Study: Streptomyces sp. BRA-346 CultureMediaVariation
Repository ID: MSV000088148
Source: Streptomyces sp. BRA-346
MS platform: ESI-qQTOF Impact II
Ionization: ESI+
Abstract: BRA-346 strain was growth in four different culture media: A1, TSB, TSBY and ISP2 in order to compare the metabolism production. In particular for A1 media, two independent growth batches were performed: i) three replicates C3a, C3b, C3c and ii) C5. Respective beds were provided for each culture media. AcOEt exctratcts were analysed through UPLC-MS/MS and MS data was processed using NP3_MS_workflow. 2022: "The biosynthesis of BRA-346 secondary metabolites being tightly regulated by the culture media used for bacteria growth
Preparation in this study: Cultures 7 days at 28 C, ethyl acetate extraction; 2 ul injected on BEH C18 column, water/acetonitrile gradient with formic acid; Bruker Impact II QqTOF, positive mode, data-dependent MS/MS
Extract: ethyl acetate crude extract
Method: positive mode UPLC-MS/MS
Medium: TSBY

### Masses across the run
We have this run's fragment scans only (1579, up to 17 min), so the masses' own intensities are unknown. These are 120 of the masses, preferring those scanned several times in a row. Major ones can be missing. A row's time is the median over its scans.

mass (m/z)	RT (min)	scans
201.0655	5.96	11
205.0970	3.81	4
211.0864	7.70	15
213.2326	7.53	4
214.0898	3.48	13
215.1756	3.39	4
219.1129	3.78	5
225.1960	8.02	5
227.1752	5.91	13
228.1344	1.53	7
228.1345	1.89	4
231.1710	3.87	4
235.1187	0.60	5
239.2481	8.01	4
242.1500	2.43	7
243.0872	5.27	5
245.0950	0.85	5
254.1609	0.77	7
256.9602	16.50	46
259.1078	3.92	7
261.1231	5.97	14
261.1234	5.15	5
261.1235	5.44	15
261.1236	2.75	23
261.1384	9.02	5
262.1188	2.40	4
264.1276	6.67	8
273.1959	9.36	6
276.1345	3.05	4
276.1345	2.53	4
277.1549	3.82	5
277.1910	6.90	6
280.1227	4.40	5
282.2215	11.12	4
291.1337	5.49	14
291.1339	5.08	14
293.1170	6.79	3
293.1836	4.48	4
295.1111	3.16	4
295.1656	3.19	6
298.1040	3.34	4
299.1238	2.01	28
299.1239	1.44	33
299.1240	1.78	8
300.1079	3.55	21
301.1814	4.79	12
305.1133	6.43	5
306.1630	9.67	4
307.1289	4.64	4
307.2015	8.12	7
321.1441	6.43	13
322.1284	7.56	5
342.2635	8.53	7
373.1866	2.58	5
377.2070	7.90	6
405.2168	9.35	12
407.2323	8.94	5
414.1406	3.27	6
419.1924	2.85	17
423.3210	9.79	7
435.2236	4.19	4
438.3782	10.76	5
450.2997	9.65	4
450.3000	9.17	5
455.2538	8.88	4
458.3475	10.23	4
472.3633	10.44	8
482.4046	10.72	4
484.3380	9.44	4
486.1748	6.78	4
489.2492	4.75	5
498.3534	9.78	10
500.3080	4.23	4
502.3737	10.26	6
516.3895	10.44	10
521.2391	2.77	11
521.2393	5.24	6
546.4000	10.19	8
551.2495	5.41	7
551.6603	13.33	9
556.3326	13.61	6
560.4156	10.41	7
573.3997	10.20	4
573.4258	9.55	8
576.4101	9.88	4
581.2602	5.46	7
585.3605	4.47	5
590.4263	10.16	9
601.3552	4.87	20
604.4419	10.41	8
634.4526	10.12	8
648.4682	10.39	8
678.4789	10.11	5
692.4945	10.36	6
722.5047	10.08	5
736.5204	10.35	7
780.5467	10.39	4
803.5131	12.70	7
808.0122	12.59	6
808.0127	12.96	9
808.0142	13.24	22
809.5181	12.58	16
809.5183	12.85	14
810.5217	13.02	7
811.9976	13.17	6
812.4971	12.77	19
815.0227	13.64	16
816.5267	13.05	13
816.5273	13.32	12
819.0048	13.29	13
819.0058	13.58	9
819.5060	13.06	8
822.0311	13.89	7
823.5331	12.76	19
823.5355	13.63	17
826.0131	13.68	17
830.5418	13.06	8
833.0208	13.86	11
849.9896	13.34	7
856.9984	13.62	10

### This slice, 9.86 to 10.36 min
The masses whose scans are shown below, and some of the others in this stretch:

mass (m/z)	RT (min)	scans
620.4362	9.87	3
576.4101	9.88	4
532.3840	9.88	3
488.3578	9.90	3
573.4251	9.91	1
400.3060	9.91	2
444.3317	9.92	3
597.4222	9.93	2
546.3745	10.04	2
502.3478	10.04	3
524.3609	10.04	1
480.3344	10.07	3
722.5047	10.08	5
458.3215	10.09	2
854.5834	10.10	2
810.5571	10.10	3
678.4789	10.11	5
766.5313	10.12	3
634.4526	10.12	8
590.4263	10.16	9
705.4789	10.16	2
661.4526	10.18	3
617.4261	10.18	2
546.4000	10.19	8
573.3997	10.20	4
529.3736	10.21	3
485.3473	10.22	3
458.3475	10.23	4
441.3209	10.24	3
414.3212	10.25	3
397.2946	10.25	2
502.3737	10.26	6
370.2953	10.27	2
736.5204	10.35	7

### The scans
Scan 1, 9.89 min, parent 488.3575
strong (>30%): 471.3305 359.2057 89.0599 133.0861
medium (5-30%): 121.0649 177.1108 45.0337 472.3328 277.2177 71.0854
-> Likely CC(C)(C)CC(C)(C)c1ccc(OCCOCCOCCOCCOCCOCCO)cc1 (C26H46O7, [M+NH4]+).
Fragment ions:
- 471.3305 C26H47O7+
- 359.2057 C18H31O7+ (piece *c1ccc(OCCOCCOCCOCCOCCOCCO)cc1)
- 121.0649 C8H9O+
- 71.0854 C5H11+ (piece *CC(C)(C)C)
- 45.0337 C2H5O+
Ranked candidates for C26H46O7 [M+NH4]+:
- CC(C)(C)CC(C)(C)c1ccc(OCCOCCOCCOCCOCCOCCO)cc1, p=0.76
- none of these, p=0.24

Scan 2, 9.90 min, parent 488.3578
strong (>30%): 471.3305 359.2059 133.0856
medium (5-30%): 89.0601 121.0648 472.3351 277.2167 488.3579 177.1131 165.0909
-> Likely CC(C)(C)CC(C)(C)c1ccc(OCCOCCOCCOCCOCCOCCO)cc1 (C26H46O7, [M+NH4]+). Likely class: Benzene and substituted derivatives.
Fragment ions:
- 488.3579 C26H50NO7+ precursor
- 471.3305 C26H47O7+
- 359.2059 C18H31O7+ (piece *c1ccc(OCCOCCOCCOCCOCCOCCO)cc1)
- 165.0909 C10H13O2+
- 121.0648 C8H9O+
Ranked candidates for C26H46O7 [M+NH4]+:
- CC(C)(C)CC(C)(C)c1ccc(OCCOCCOCCOCCOCCOCCO)cc1, p=0.76
- none of these, p=0.24

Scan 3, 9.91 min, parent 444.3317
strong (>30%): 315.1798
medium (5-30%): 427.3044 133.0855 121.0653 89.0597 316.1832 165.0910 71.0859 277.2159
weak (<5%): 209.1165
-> Likely CC(C)(C)CC(C)(C)c1ccc(OCCOCCOCCOCCOCCO)cc1 (C24H42O6, [M+NH4]+).
Fragment ions:
- 427.3044 C24H43O6+
- 315.1798 C16H27O6+ (piece *c1ccc(OCCOCCOCCOCCOCCO)cc1)
- 209.1165 C12H17O3+
- 165.0910 C10H13O2+
- 121.0653 C8H9O+
- 71.0859 C5H11+ (piece *CC(C)(C)C)
Ranked candidates for C24H42O6 [M+NH4]+:
- CC(C)(C)CC(C)(C)c1ccc(OCCOCCOCCOCCOCCO)cc1, p=0.75
- none of these, p=0.25

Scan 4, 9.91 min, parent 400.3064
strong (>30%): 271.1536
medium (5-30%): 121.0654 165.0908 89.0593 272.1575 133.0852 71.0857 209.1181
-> Likely Triton X-45(n=4), CC(C)(C)CC(C)(C)c1ccc(OCCOCCOCCOCCO)cc1 (C22H38O5, [M+NH4]+). Likely class: Benzene and substituted derivatives.
Fragment ions:
- 271.1536 C14H23O5+ (piece *c1ccc(OCCOCCOCCOCCO)cc1)
- 209.1181 C12H17O3+
- 165.0908 C10H13O2+
- 121.0654 C8H9O+
- 71.0857 C5H11+ (piece *CC(C)(C)C)
Ranked candidates for C22H38O5 [M+NH4]+:
- Triton X-45(n=4), CC(C)(C)CC(C)(C)c1ccc(OCCOCCOCCOCCO)cc1, p=0.77
- none of these, p=0.23

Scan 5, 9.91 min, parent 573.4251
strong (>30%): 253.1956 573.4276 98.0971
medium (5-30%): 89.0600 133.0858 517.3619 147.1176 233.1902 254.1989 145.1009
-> Precursor loses C4H8 to 517.3619. Small ions: 147.1176 C11H15+, 145.1009 C11H13+, 98.0971 C6H12N+, 89.0600 C4H9O2+.

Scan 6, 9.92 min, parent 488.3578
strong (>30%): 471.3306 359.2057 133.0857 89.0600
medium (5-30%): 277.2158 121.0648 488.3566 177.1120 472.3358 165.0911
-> Likely CC(C)(C)CC(C)(C)c1ccc(OCCOCCOCCOCCOCCOCCO)cc1 (C26H46O7, [M+NH4]+).
Fragment ions:
- 488.3566 C26H50NO7+ precursor
- 471.3306 C26H47O7+
- 359.2057 C18H31O7+ (piece *c1ccc(OCCOCCOCCOCCOCCOCCO)cc1)
- 165.0911 C10H13O2+
- 121.0648 C8H9O+
Ranked candidates for C26H46O7 [M+NH4]+:
- CC(C)(C)CC(C)(C)c1ccc(OCCOCCOCCOCCOCCOCCO)cc1, p=0.77
- none of these, p=0.23

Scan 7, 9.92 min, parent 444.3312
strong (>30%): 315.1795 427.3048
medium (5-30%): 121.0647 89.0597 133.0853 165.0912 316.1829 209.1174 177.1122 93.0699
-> Likely CC(C)(C)CC(C)(C)c1ccc(OCCOCCOCCOCCOCCO)cc1 (C24H42O6, [M+NH4]+).
Fragment ions:
- 427.3048 C24H43O6+
- 315.1795 C16H27O6+ (piece *c1ccc(OCCOCCOCCOCCOCCO)cc1)
- 209.1174 C12H17O3+
- 165.0912 C10H13O2+
- 121.0647 C8H9O+
- 93.0699 C7H9+
Ranked candidates for C24H42O6 [M+NH4]+:
- CC(C)(C)CC(C)(C)c1ccc(OCCOCCOCCOCCOCCO)cc1, p=0.75
- none of these, p=0.25

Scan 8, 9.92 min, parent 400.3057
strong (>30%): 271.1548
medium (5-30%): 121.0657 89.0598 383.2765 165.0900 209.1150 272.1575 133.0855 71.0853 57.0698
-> Tentatively Triton X-45(n=4), CC(C)(C)CC(C)(C)c1ccc(OCCOCCOCCOCCO)cc1 (C22H38O5, [M+NH4]+).
Fragment ions:
- 271.1548 C14H23O5+
- 121.0657 C8H9O+
- 71.0853 C5H11+
- 57.0698 C4H9+
Ranked candidates for C22H38O5 [M+NH4]+:
- Triton X-45(n=4), CC(C)(C)CC(C)(C)c1ccc(OCCOCCOCCOCCO)cc1, p=0.67
- CCCCCC(C)(C)c1ccc(OCCOCCOCCOCCO)cc1, p=0.03
- none of these, p=0.30

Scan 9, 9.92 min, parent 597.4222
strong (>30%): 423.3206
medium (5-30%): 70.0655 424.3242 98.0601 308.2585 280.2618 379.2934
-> Ion C31H57N4O7+, likely [M+H]+ of C31H56N4O7; structure open.
Fragment ions:
- 423.3206 C24H43N2O4+
- 308.2585 C19H34NO2+
- 98.0601 C5H8NO+
- 70.0655 C4H8N+

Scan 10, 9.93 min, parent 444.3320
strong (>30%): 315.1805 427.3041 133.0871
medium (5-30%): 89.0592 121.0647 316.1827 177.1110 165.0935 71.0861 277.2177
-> Likely CC(C)(C)CC(C)(C)c1ccc(OCCOCCOCCOCCOCCO)cc1 (C24H42O6, [M+NH4]+).
Fragment ions:
- 427.3041 C24H43O6+
- 315.1805 C16H27O6+ (piece *c1ccc(OCCOCCOCCOCCOCCO)cc1)
- 121.0647 C8H9O+
- 71.0861 C5H11+ (piece *CC(C)(C)C)
Ranked candidates for C24H42O6 [M+NH4]+:
- CC(C)(C)CC(C)(C)c1ccc(OCCOCCOCCOCCOCCO)cc1, p=0.74
- none of these, p=0.26

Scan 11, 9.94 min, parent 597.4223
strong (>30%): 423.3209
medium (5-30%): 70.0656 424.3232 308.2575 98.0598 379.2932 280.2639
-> Ion C31H57N4O7+, likely [M+H]+ of C31H56N4O7; structure open.
Fragment ions:
- 423.3209 C24H43N2O4+
- 280.2639 C18H34NO+
- 98.0598 C5H8NO+
- 70.0656 C4H8N+

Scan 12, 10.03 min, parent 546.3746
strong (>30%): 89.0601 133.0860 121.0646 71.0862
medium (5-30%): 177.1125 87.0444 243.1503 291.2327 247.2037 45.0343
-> Small ions: 133.0860 C6H13O3+, 89.0601 C4H9O2+, 87.0444 C4H7O2+, 71.0862 C5H11+, 45.0343 C2H5O+. Formula candidates: C27H52N3O8+, score 0.21.

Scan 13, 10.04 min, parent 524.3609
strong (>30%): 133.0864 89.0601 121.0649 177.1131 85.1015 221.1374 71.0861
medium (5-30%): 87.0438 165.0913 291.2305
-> Small ions: 133.0864 C6H13O3+, 121.0649 C8H9O+, 89.0601 C4H9O2+, 87.0438 C4H7O2+, 85.1015 C6H13+, 71.0861 C5H11+.

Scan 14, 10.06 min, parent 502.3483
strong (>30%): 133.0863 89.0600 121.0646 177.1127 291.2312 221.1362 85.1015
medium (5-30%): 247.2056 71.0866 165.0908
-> Small ions: 133.0863 C6H13O3+, 89.0600 C4H9O2+, 85.1015 C6H13+.

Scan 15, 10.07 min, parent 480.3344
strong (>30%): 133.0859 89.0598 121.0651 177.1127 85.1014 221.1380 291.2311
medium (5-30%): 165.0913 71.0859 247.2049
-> Small ions: 133.0859 C6H13O3+, 121.0651 C8H9O+, 89.0598 C4H9O2+, 85.1014 C6H13+, 71.0859 C5H11+.

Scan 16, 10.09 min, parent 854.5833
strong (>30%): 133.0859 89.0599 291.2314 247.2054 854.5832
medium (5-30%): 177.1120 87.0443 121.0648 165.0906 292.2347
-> Tentatively CCCCCCCCCc1ccc(OCCOCCOCCOCCOCCOCCOCCOCCOCCOCCOCCOCCOCCOCCO)cc1 or a related isomer (C43H80O15, [M+NH4]+).
Fragment ions:
- 854.5832 C43H84NO15+ precursor
- 291.2314 C19H31O2+
- 247.2054 C17H27O+
- 177.1120 C8H17O4+
- 165.0906 C10H13O2+
- 133.0859 C6H13O3+
- 121.0648 C8H9O+
- 89.0599 C4H9O2+
- 87.0443 C4H7O2+
Ranked candidates for C43H80O15 [M+NH4]+:
- CCCCCCCCCc1ccc(OCCOCCOCCOCCOCCOCCOCCOCCOCCOCCOCCOCCOCCOCCO)cc1, p=0.41
- CCCCCCC(C)(C)c1ccc(OCCOCCOCCOCCOCCOCCOCCOCCOCCOCCOCCOCCOCCOCCO)cc1, p=0.19
- none of these, p=0.40

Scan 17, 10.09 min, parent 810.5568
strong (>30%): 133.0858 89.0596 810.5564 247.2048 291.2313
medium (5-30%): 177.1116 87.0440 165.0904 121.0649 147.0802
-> Tentatively CCCCCCCCCc1ccc(OCCOCCOCCOCCOCCOCCOCCOCCOCCOCCOCCOCCOCCO)cc1 or a related isomer (C41H76O14, [M+NH4]+).
Fragment ions:
- 810.5564 C41H80NO14+ precursor
- 291.2313 C19H31O2+
- 247.2048 C17H27O+
- 177.1116 C8H17O4+
- 165.0904 C10H13O2+
- 147.0802 C10H11O+
- 133.0858 C6H13O3+
- 121.0649 C8H9O+
- 89.0596 C4H9O2+
- 87.0440 C4H7O2+
Ranked candidates for C41H76O14 [M+NH4]+:
- CCCCCCCCCc1ccc(OCCOCCOCCOCCOCCOCCOCCOCCOCCOCCOCCOCCOCCO)cc1, p=0.23
- CCCCCCC(C)(C)c1ccc(OCCOCCOCCOCCOCCOCCOCCOCCOCCOCCOCCOCCOCCO)cc1, p=0.05
- CCC(C)CCC(CC)c1ccc(OCCOCCOCCOCCOCCOCCOCCOCCOCCOCCOCCOCCOCCO)cc1, p=0.05
- CCCCCC(C)(CC)c1ccc(OCCOCCOCCOCCOCCOCCOCCOCCOCCOCCOCCOCCOCCO)cc1, p=0.03
- none of these, p=0.64

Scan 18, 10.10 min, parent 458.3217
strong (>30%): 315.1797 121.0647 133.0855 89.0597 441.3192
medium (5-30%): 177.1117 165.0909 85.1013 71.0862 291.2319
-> Small ions: 89.0597 C4H9O2+, 85.1013 C6H13+, 71.0862 C5H11+. Formula candidates: C23H44N3O6+, score 0.36.

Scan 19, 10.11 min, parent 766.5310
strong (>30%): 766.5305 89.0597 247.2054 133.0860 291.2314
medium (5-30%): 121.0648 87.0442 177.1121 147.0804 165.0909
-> Tentatively CCCCCCCCCc1ccc(OCCOCCOCCOCCOCCOCCOCCOCCOCCOCCOCCOCCO)cc1 or a related isomer (C39H72O13, [M+NH4]+).
Fragment ions:
- 766.5305 C39H76NO13+ precursor
- 291.2314 C19H31O2+
- 247.2054 C17H27O+
- 177.1121 C8H17O4+
- 165.0909 C10H13O2+
- 147.0804 C10H11O+
- 133.0860 C6H13O3+
- 121.0648 C8H9O+
- 89.0597 C4H9O2+
- 87.0442 C4H7O2+
Ranked candidates for C39H72O13 [M+NH4]+:
- CCCCCCCCCc1ccc(OCCOCCOCCOCCOCCOCCOCCOCCOCCOCCOCCOCCO)cc1, p=0.33
- CCCCCCC(C)(C)c1ccc(OCCOCCOCCOCCOCCOCCOCCOCCOCCOCCOCCOCCO)cc1, p=0.04
- none of these, p=0.63

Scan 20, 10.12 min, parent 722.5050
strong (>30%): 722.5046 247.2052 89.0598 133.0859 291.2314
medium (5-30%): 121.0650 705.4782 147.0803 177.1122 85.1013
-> Tentatively CCCCCCCCCc1ccc(OCCOCCOCCOCCOCCOCCOCCOCCOCCOCCOCCO)cc1 or a related isomer (C37H68O12, [M+NH4]+).
Fragment ions:
- 722.5046 C37H72NO12+ precursor
- 705.4782 C37H69O12+
- 291.2314 C19H31O2+
- 247.2052 C17H27O+
- 177.1122 C8H17O4+
- 147.0803 C10H11O+
- 133.0859 C6H13O3+
- 121.0650 C8H9O+
- 89.0598 C4H9O2+
- 85.1013 C6H13+
Ranked candidates for C37H68O12 [M+NH4]+:
- CCCCCCCCCc1ccc(OCCOCCOCCOCCOCCOCCOCCOCCOCCOCCOCCO)cc1, p=0.37
- CCCCCCC(C)(C)c1ccc(OCCOCCOCCOCCOCCOCCOCCOCCOCCOCCOCCO)cc1, p=0.11
- CCC(C)CCC(CC)c1ccc(OCCOCCOCCOCCOCCOCCOCCOCCOCCOCCOCCO)cc1, p=0.06
- none of these, p=0.46

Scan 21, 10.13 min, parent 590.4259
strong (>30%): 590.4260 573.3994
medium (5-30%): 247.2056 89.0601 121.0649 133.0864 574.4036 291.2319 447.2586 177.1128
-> Ion C31H60NO9+, likely [M+NH4]+ of C31H56O9; structure open.
Fragment ions:
- 590.4260 C31H60NO9+ precursor
- 573.3994 C31H57O9+
- 447.2586 C22H39O9+
- 291.2319 C19H31O2+
- 247.2056 C17H27O+
- 121.0649 C8H9O+
Ranked candidates for C31H56O9 [M+NH4]+:
- CCCCCCC(C)(C)c1ccc(OCCOCCOCCOCCOCCOCCOCCOCCO)cc1, p=0.19
- CCCCCCCCCc1ccc(OCCOCCOCCOCCOCCOCCOCCOCCO)cc1, p=0.18
- none of these, p=0.63

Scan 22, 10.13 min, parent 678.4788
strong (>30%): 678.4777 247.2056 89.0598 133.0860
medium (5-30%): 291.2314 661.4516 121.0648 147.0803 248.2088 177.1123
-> Tentatively CCCCCCCCCc1ccc(OCCOCCOCCOCCOCCOCCOCCOCCOCCOCCO)cc1 or a related isomer (C35H64O11, [M+NH4]+).
Fragment ions:
- 678.4777 C35H68NO11+ precursor
- 661.4516 C35H65O11+
- 291.2314 C19H31O2+
- 247.2056 C17H27O+
- 177.1123 C8H17O4+
- 147.0803 C10H11O+
- 133.0860 C6H13O3+
- 121.0648 C8H9O+
- 89.0598 C4H9O2+
Ranked candidates for C35H64O11 [M+NH4]+:
- CCCCCCCCCc1ccc(OCCOCCOCCOCCOCCOCCOCCOCCOCCOCCO)cc1, p=0.27
- CCCCCCC(C)(C)c1ccc(OCCOCCOCCOCCOCCOCCOCCOCCOCCOCCO)cc1, p=0.16
- CC(C)CC(C)CC(C)c1ccc(OCCOCCOCCOCCOCCOCCOCCOCCOCCOCCO)cc1, p=0.04
- none of these, p=0.53

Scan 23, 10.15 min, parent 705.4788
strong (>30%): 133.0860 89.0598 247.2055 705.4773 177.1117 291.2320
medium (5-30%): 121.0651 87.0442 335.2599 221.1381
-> Comes out with scan 20, and the two masses fit one molecule, C37H68O12, as [M+NH4]+ there and [M+H]+ here. That would make the ion C37H69O12+.
Fragment ions:
- 705.4773 C37H69O12+ precursor
- 335.2599 C21H35O3+
- 291.2320 C19H31O2+
- 247.2055 C17H27O+
- 221.1381 C10H21O5+
- 177.1117 C8H17O4+
- 133.0860 C6H13O3+
- 121.0651 C8H9O+
- 89.0598 C4H9O2+
- 87.0442 C4H7O2+
Ranked candidates for C37H68O12 [M+H]+:
- CCCCCCCCCc1ccc(OCCOCCOCCOCCOCCOCCOCCOCCOCCOCCOCCO)cc1, p=0.34
- CCCCCCC(C)(C)c1ccc(OCCOCCOCCOCCOCCOCCOCCOCCOCCOCCOCCO)cc1, p=0.10
- none of these, p=0.56

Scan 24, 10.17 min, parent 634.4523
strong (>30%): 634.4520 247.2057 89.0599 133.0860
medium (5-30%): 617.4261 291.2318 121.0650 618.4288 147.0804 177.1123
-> Formula C33H60O10, ion [M+NH4]+. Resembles Nonoxynol-9 (CCCCCCCCCc1ccc(OCCOCCOCCOCCOCCOCCOCCOCCOCCO)cc1) but not peak for peak; possibly an isomer.
Fragment ions:
- 634.4520 C33H64NO10+ precursor
- 617.4261 C33H61O10+
- 291.2318 C19H31O2+
- 247.2057 C17H27O+
- 177.1123 C8H17O4+
- 147.0804 C10H11O+
- 133.0860 C6H13O3+
- 121.0650 C8H9O+
- 89.0599 C4H9O2+

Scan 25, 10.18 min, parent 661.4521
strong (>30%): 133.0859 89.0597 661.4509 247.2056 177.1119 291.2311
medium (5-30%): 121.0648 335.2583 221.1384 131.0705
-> Appears at about the same time as scan 22, and the two masses fit one molecule, C35H64O11, as [M+NH4]+ there and [M+H]+ here. Tentatively CCCCCCCCCc1ccc(OCCOCCOCCOCCOCCOCCOCCOCCOCCOCCO)cc1 or a related isomer (C35H64O11, [M+H]+).
Fragment ions:
- 661.4509 C35H65O11+ precursor
- 335.2583 C21H35O3+
- 291.2311 C19H31O2+
- 247.2056 C17H27O+
- 221.1384 C10H21O5+
- 177.1119 C8H17O4+
- 133.0859 C6H13O3+
- 131.0705 C6H11O3+
- 121.0648 C8H9O+
- 89.0597 C4H9O2+
Ranked candidates for C35H64O11 [M+H]+:
- CCCCCCCCCc1ccc(OCCOCCOCCOCCOCCOCCOCCOCCOCCOCCO)cc1, p=0.24
- CCCCCCCCCc1ccccc1OCCOCCOCCOCCOCCOCCOCCOCCOCCOCCO, p=0.06
- CCCCCCC(C)(C)c1ccc(OCCOCCOCCOCCOCCOCCOCCOCCOCCOCCO)cc1, p=0.04
- none of these, p=0.66

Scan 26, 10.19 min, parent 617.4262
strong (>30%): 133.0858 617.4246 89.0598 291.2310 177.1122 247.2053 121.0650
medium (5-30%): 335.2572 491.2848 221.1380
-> Comes out with scan 24, and together they fit one molecule, C33H60O10, as [M+NH4]+ there and [M+H]+ here. Formula C33H60O10, ion [M+H]+. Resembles Nonoxynol-9 (CCCCCCCCCc1ccc(OCCOCCOCCOCCOCCOCCOCCOCCOCCO)cc1) but not peak for peak; possibly an isomer.
Fragment ions:
- 617.4246 C33H61O10+ precursor
- 491.2848 C24H43O10+
- 291.2310 C19H31O2+
- 247.2053 C17H27O+
- 177.1122 C8H17O4+
- 133.0858 C6H13O3+
- 121.0650 C8H9O+

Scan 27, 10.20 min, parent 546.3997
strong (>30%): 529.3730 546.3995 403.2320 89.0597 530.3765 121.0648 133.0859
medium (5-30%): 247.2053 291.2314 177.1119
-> Ion C29H56NO8+, likely [M+NH4]+ of C29H52O8; structure open.
Fragment ions:
- 546.3995 C29H56NO8+ precursor
- 529.3730 C29H53O8+
- 403.2320 C20H35O8+
- 291.2314 C19H31O2+
- 247.2053 C17H27O+
- 121.0648 C8H9O+
Ranked candidates for C29H52O8 [M+NH4]+:
- CCCCCCC(C)(C)c1ccc(OCCOCCOCCOCCOCCOCCOCCO)cc1, p=0.21
- CCCCCCCCCc1ccc(OCCOCCOCCOCCOCCOCCOCCO)cc1, p=0.12
- none of these, p=0.67

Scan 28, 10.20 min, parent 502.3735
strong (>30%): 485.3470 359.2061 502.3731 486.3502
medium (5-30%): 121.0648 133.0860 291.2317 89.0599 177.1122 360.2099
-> Ion C27H52NO7+, likely [M+NH4]+ of C27H48O7; structure open.
Fragment ions:
- 502.3731 C27H52NO7+ precursor
- 485.3470 C27H49O7+
- 359.2061 C18H31O7+
- 121.0648 C8H9O+
Ranked candidates for C27H48O7 [M+NH4]+:
- CCCCCCC(C)(C)c1ccc(OCCOCCOCCOCCOCCOCCO)cc1, p=0.50
- none of these, p=0.50

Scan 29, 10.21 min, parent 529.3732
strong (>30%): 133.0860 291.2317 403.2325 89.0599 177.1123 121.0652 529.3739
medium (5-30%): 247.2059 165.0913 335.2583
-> Appears at about the same time as scan 27, and the two masses fit one molecule, C29H52O8, as [M+NH4]+ there and [M+H]+ here. Tentatively CCCCCCC(C)(C)c1ccc(OCCOCCOCCOCCOCCOCCOCCO)cc1 or a related isomer (C29H52O8, [M+H]+).
Fragment ions:
- 529.3739 C29H53O8+ precursor
- 403.2325 C20H35O8+
- 335.2583 C21H35O3+
- 291.2317 C19H31O2+
- 247.2059 C17H27O+
- 165.0913 C10H13O2+
- 121.0652 C8H9O+
Ranked candidates for C29H52O8 [M+H]+:
- CCCCCCC(C)(C)c1ccc(OCCOCCOCCOCCOCCOCCOCCO)cc1, p=0.09
- CCCCCCCCCc1ccc(OCCOCCOCCOCCOCCOCCOCCO)cc1, p=0.08
- none of these, p=0.83

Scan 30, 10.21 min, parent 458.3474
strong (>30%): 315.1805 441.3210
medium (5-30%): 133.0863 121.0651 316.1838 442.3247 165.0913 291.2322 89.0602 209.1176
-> Ion C25H48NO6+, likely [M+NH4]+ of C25H44O6; structure open. Likely class: Benzene and substituted derivatives.
Fragment ions:
- 441.3210 C25H45O6+
- 315.1805 C16H27O6+
- 209.1176 C12H17O3+
- 165.0913 C10H13O2+
- 121.0651 C8H9O+
Ranked candidates for C25H44O6 [M+NH4]+:
- CCCCCCC(C)(C)c1ccc(OCCOCCOCCOCCOCCO)cc1, p=0.50
- CCCCCCCCCc1ccc(OCCOCCOCCOCCOCCO)cc1, p=0.06
- CCC(C)CCC(CC)c1ccc(OCCOCCOCCOCCOCCO)cc1, p=0.04
- CCCCCC(C)(CC)c1ccc(OCCOCCOCCOCCOCCO)cc1, p=0.04
- none of these, p=0.36

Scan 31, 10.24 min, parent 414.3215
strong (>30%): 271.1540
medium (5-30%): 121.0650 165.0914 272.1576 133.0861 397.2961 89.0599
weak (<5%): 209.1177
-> The ion is C23H44NO5+.
Fragment ions:
- 397.2961 C23H41O5+
- 271.1540 C14H23O5+
- 209.1177 C12H17O3+
- 165.0914 C10H13O2+
- 121.0650 C8H9O+

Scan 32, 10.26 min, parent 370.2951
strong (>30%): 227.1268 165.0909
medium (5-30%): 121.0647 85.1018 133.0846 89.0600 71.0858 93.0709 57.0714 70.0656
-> The ion is C21H40NO4+.
Fragment ions:
- 227.1268 C12H19O4+
- 165.0909 C10H13O2+
- 121.0647 C8H9O+
- 93.0709 C7H9+
- 85.1018 C6H13+
- 71.0858 C5H11+

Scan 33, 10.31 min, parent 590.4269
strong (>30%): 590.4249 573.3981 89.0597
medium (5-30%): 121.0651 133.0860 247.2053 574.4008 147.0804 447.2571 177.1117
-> Ion C31H60NO9+, likely [M+NH4]+ of C31H56O9; structure open.
Fragment ions:
- 590.4249 C31H60NO9+ precursor
- 573.3981 C31H57O9+
- 447.2571 C22H39O9+
- 247.2053 C17H27O+
- 147.0804 C10H11O+
- 121.0651 C8H9O+
Ranked candidates for C31H56O9 [M+NH4]+:
- CCCCCCC(C)(C)c1ccc(OCCOCCOCCOCCOCCOCCOCCOCCO)cc1, p=0.19
- CCCCCCCCCc1ccc(OCCOCCOCCOCCOCCOCCOCCOCCO)cc1, p=0.18
- none of these, p=0.63

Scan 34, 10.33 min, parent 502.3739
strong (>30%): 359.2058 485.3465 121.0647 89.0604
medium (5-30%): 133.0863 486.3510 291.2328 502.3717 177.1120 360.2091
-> Ion C27H52NO7+, likely [M+NH4]+ of C27H48O7; structure open.
Fragment ions:
- 502.3717 C27H52NO7+ precursor
- 485.3465 C27H49O7+
- 359.2058 C18H31O7+
- 121.0647 C8H9O+
Ranked candidates for C27H48O7 [M+NH4]+:
- CCCCCCC(C)(C)c1ccc(OCCOCCOCCOCCOCCOCCO)cc1, p=0.21
- CCCCCCCCCc1ccc(OCCOCCOCCOCCOCCOCCO)cc1, p=0.14
- none of these, p=0.65

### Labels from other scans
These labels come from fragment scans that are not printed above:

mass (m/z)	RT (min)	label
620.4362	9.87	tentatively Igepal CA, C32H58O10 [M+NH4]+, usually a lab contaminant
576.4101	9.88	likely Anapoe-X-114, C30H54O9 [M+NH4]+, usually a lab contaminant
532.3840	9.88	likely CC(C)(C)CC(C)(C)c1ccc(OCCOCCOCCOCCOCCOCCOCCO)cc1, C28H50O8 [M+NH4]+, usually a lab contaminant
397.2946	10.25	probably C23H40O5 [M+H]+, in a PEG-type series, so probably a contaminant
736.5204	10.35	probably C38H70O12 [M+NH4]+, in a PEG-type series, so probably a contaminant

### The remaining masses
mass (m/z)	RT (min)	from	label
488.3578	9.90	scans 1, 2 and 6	likely CC(C)(C)CC(C)(C)c1ccc(OCCOCCOCCOCCOCCOCCO)cc1, C26H46O7 [M+NH4]+, usually a lab contaminant
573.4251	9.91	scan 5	unassigned
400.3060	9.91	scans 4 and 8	likely Triton X-45(n=4), C22H38O5 [M+NH4]+, usually a lab contaminant
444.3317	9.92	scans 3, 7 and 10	likely CC(C)(C)CC(C)(C)c1ccc(OCCOCCOCCOCCOCCO)cc1, C24H42O6 [M+NH4]+, usually a lab contaminant
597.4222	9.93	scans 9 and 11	probably C31H56N4O7 [M+H]+
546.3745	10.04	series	probably a PEG-type polymer or detergent, one of a series with steps of C2H4O
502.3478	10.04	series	probably a PEG-type polymer or detergent, one of a series with steps of C2H4O
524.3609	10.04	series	probably a PEG-type polymer or detergent, one of a series with steps of C2H4O
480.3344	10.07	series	probably a PEG-type polymer or detergent, one of a series with steps of C2H4O
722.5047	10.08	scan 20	tentatively CCCCCCCCCc1ccc(OCCOCCOCCOCCOCCOCCOCCOCCOCCOCCOCCO)cc1 or an isomer, C37H68O12 [M+NH4]+, usually a lab contaminant
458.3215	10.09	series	probably a PEG-type polymer or detergent, one of a series with steps of C2H4O
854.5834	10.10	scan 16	tentatively CCCCCCCCCc1ccc(OCCOCCOCCOCCOCCOCCOCCOCCOCCOCCOCCOCCOCCOCCO)cc1 or an isomer, C43H80O15 [M+NH4]+, usually a lab contaminant
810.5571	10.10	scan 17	tentatively CCCCCCCCCc1ccc(OCCOCCOCCOCCOCCOCCOCCOCCOCCOCCOCCOCCOCCO)cc1 or an isomer, C41H76O14 [M+NH4]+, usually a lab contaminant
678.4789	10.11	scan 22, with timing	probably [M+NH4]+ of the molecule that gives 661.4526 (C35H64O11), usually a lab contaminant
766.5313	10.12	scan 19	tentatively CCCCCCCCCc1ccc(OCCOCCOCCOCCOCCOCCOCCOCCOCCOCCOCCOCCO)cc1 or an isomer, C39H72O13 [M+NH4]+, usually a lab contaminant
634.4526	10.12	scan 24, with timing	probably [M+NH4]+ of the molecule that gives 617.4261 (tentatively Nonoxynol-9 or an isomer), usually a lab contaminant
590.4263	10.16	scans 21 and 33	probably C31H56O9 [M+NH4]+, in a PEG-type series, so probably a contaminant
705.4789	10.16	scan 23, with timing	probably [M+H]+ of the molecule that gives 722.5047 (C37H68O12), usually a lab contaminant
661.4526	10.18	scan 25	tentatively CCCCCCCCCc1ccc(OCCOCCOCCOCCOCCOCCOCCOCCOCCOCCO)cc1 or an isomer, C35H64O11 [M+H]+, usually a lab contaminant
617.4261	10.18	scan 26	tentatively Nonoxynol-9 or an isomer, C33H60O10 [M+H]+, usually a lab contaminant
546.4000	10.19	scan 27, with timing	probably [M+NH4]+ of the molecule that gives 529.3736 (C29H52O8), usually a lab contaminant
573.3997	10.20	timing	probably [M+H]+ of the molecule that gives 590.4263 (C31H56O9), in a PEG-type series, so probably a contaminant
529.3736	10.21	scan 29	tentatively CCCCCCC(C)(C)c1ccc(OCCOCCOCCOCCOCCOCCOCCO)cc1 or an isomer, C29H52O8 [M+H]+, usually a lab contaminant
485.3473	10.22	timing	probably [M+H]+ of the molecule that gives 502.3737 (C27H48O7), in a PEG-type series, so probably a contaminant
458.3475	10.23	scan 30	probably C25H44O6 [M+NH4]+, in a PEG-type series, so probably a contaminant
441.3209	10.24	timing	probably [M+H]+ of the molecule that gives 458.3475 (C25H44O6), in a PEG-type series, so probably a contaminant
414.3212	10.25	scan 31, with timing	probably [M+NH4]+ of the molecule that gives 397.2946 (C23H40O5), in a PEG-type series, so probably a contaminant
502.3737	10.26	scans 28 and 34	probably C27H48O7 [M+NH4]+, in a PEG-type series, so probably a contaminant
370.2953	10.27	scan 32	C21H40NO4+, in a PEG-type series, so probably a contaminant

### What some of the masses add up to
- At 10.08 min, 2 masses probably come from one molecule, tentatively CCCCCCCCCc1ccc(OCCOCCOCCOCCOCCOCCOCCOCCOCCOCCOCCO)cc1 or an isomer (C37H68O12), usually a lab contaminant: 722.5047 [M+NH4]+ and 705.4789 [M+H]+.
- At 10.16 min, 2 masses probably come from one molecule, C31H56O9, in a PEG-type series, so probably a contaminant: 590.4263 [M+NH4]+ and 573.3997 [M+H]+.
- At 10.18 min, 2 masses probably come from one molecule, tentatively CCCCCCCCCc1ccc(OCCOCCOCCOCCOCCOCCOCCOCCOCCOCCO)cc1 or an isomer (C35H64O11), usually a lab contaminant: 661.4526 [M+H]+ and 678.4789 [M+NH4]+.
- At 10.18 min, 2 masses probably come from one molecule, tentatively Nonoxynol-9 or an isomer (C33H60O10), usually a lab contaminant: 617.4261 [M+H]+ and 634.4526 [M+NH4]+.
- At 10.21 min, 2 masses probably come from one molecule, tentatively CCCCCCC(C)(C)c1ccc(OCCOCCOCCOCCOCCOCCOCCO)cc1 or an isomer (C29H52O8), usually a lab contaminant: 529.3736 [M+H]+ and 546.4000 [M+NH4]+.
- At 10.23 min, 2 masses probably come from one molecule, C25H44O6, in a PEG-type series, so probably a contaminant: 458.3475 [M+NH4]+ and 441.3209 [M+H]+.
- At 10.25 min, 2 masses probably come from one molecule, C23H40O5, in a PEG-type series, so probably a contaminant: 397.2946 [M+H]+ and 414.3212 [M+NH4]+.
- At 10.26 min, 2 masses probably come from one molecule, C27H48O7, in a PEG-type series, so probably a contaminant: 502.3737 [M+NH4]+ and 485.3473 [M+H]+.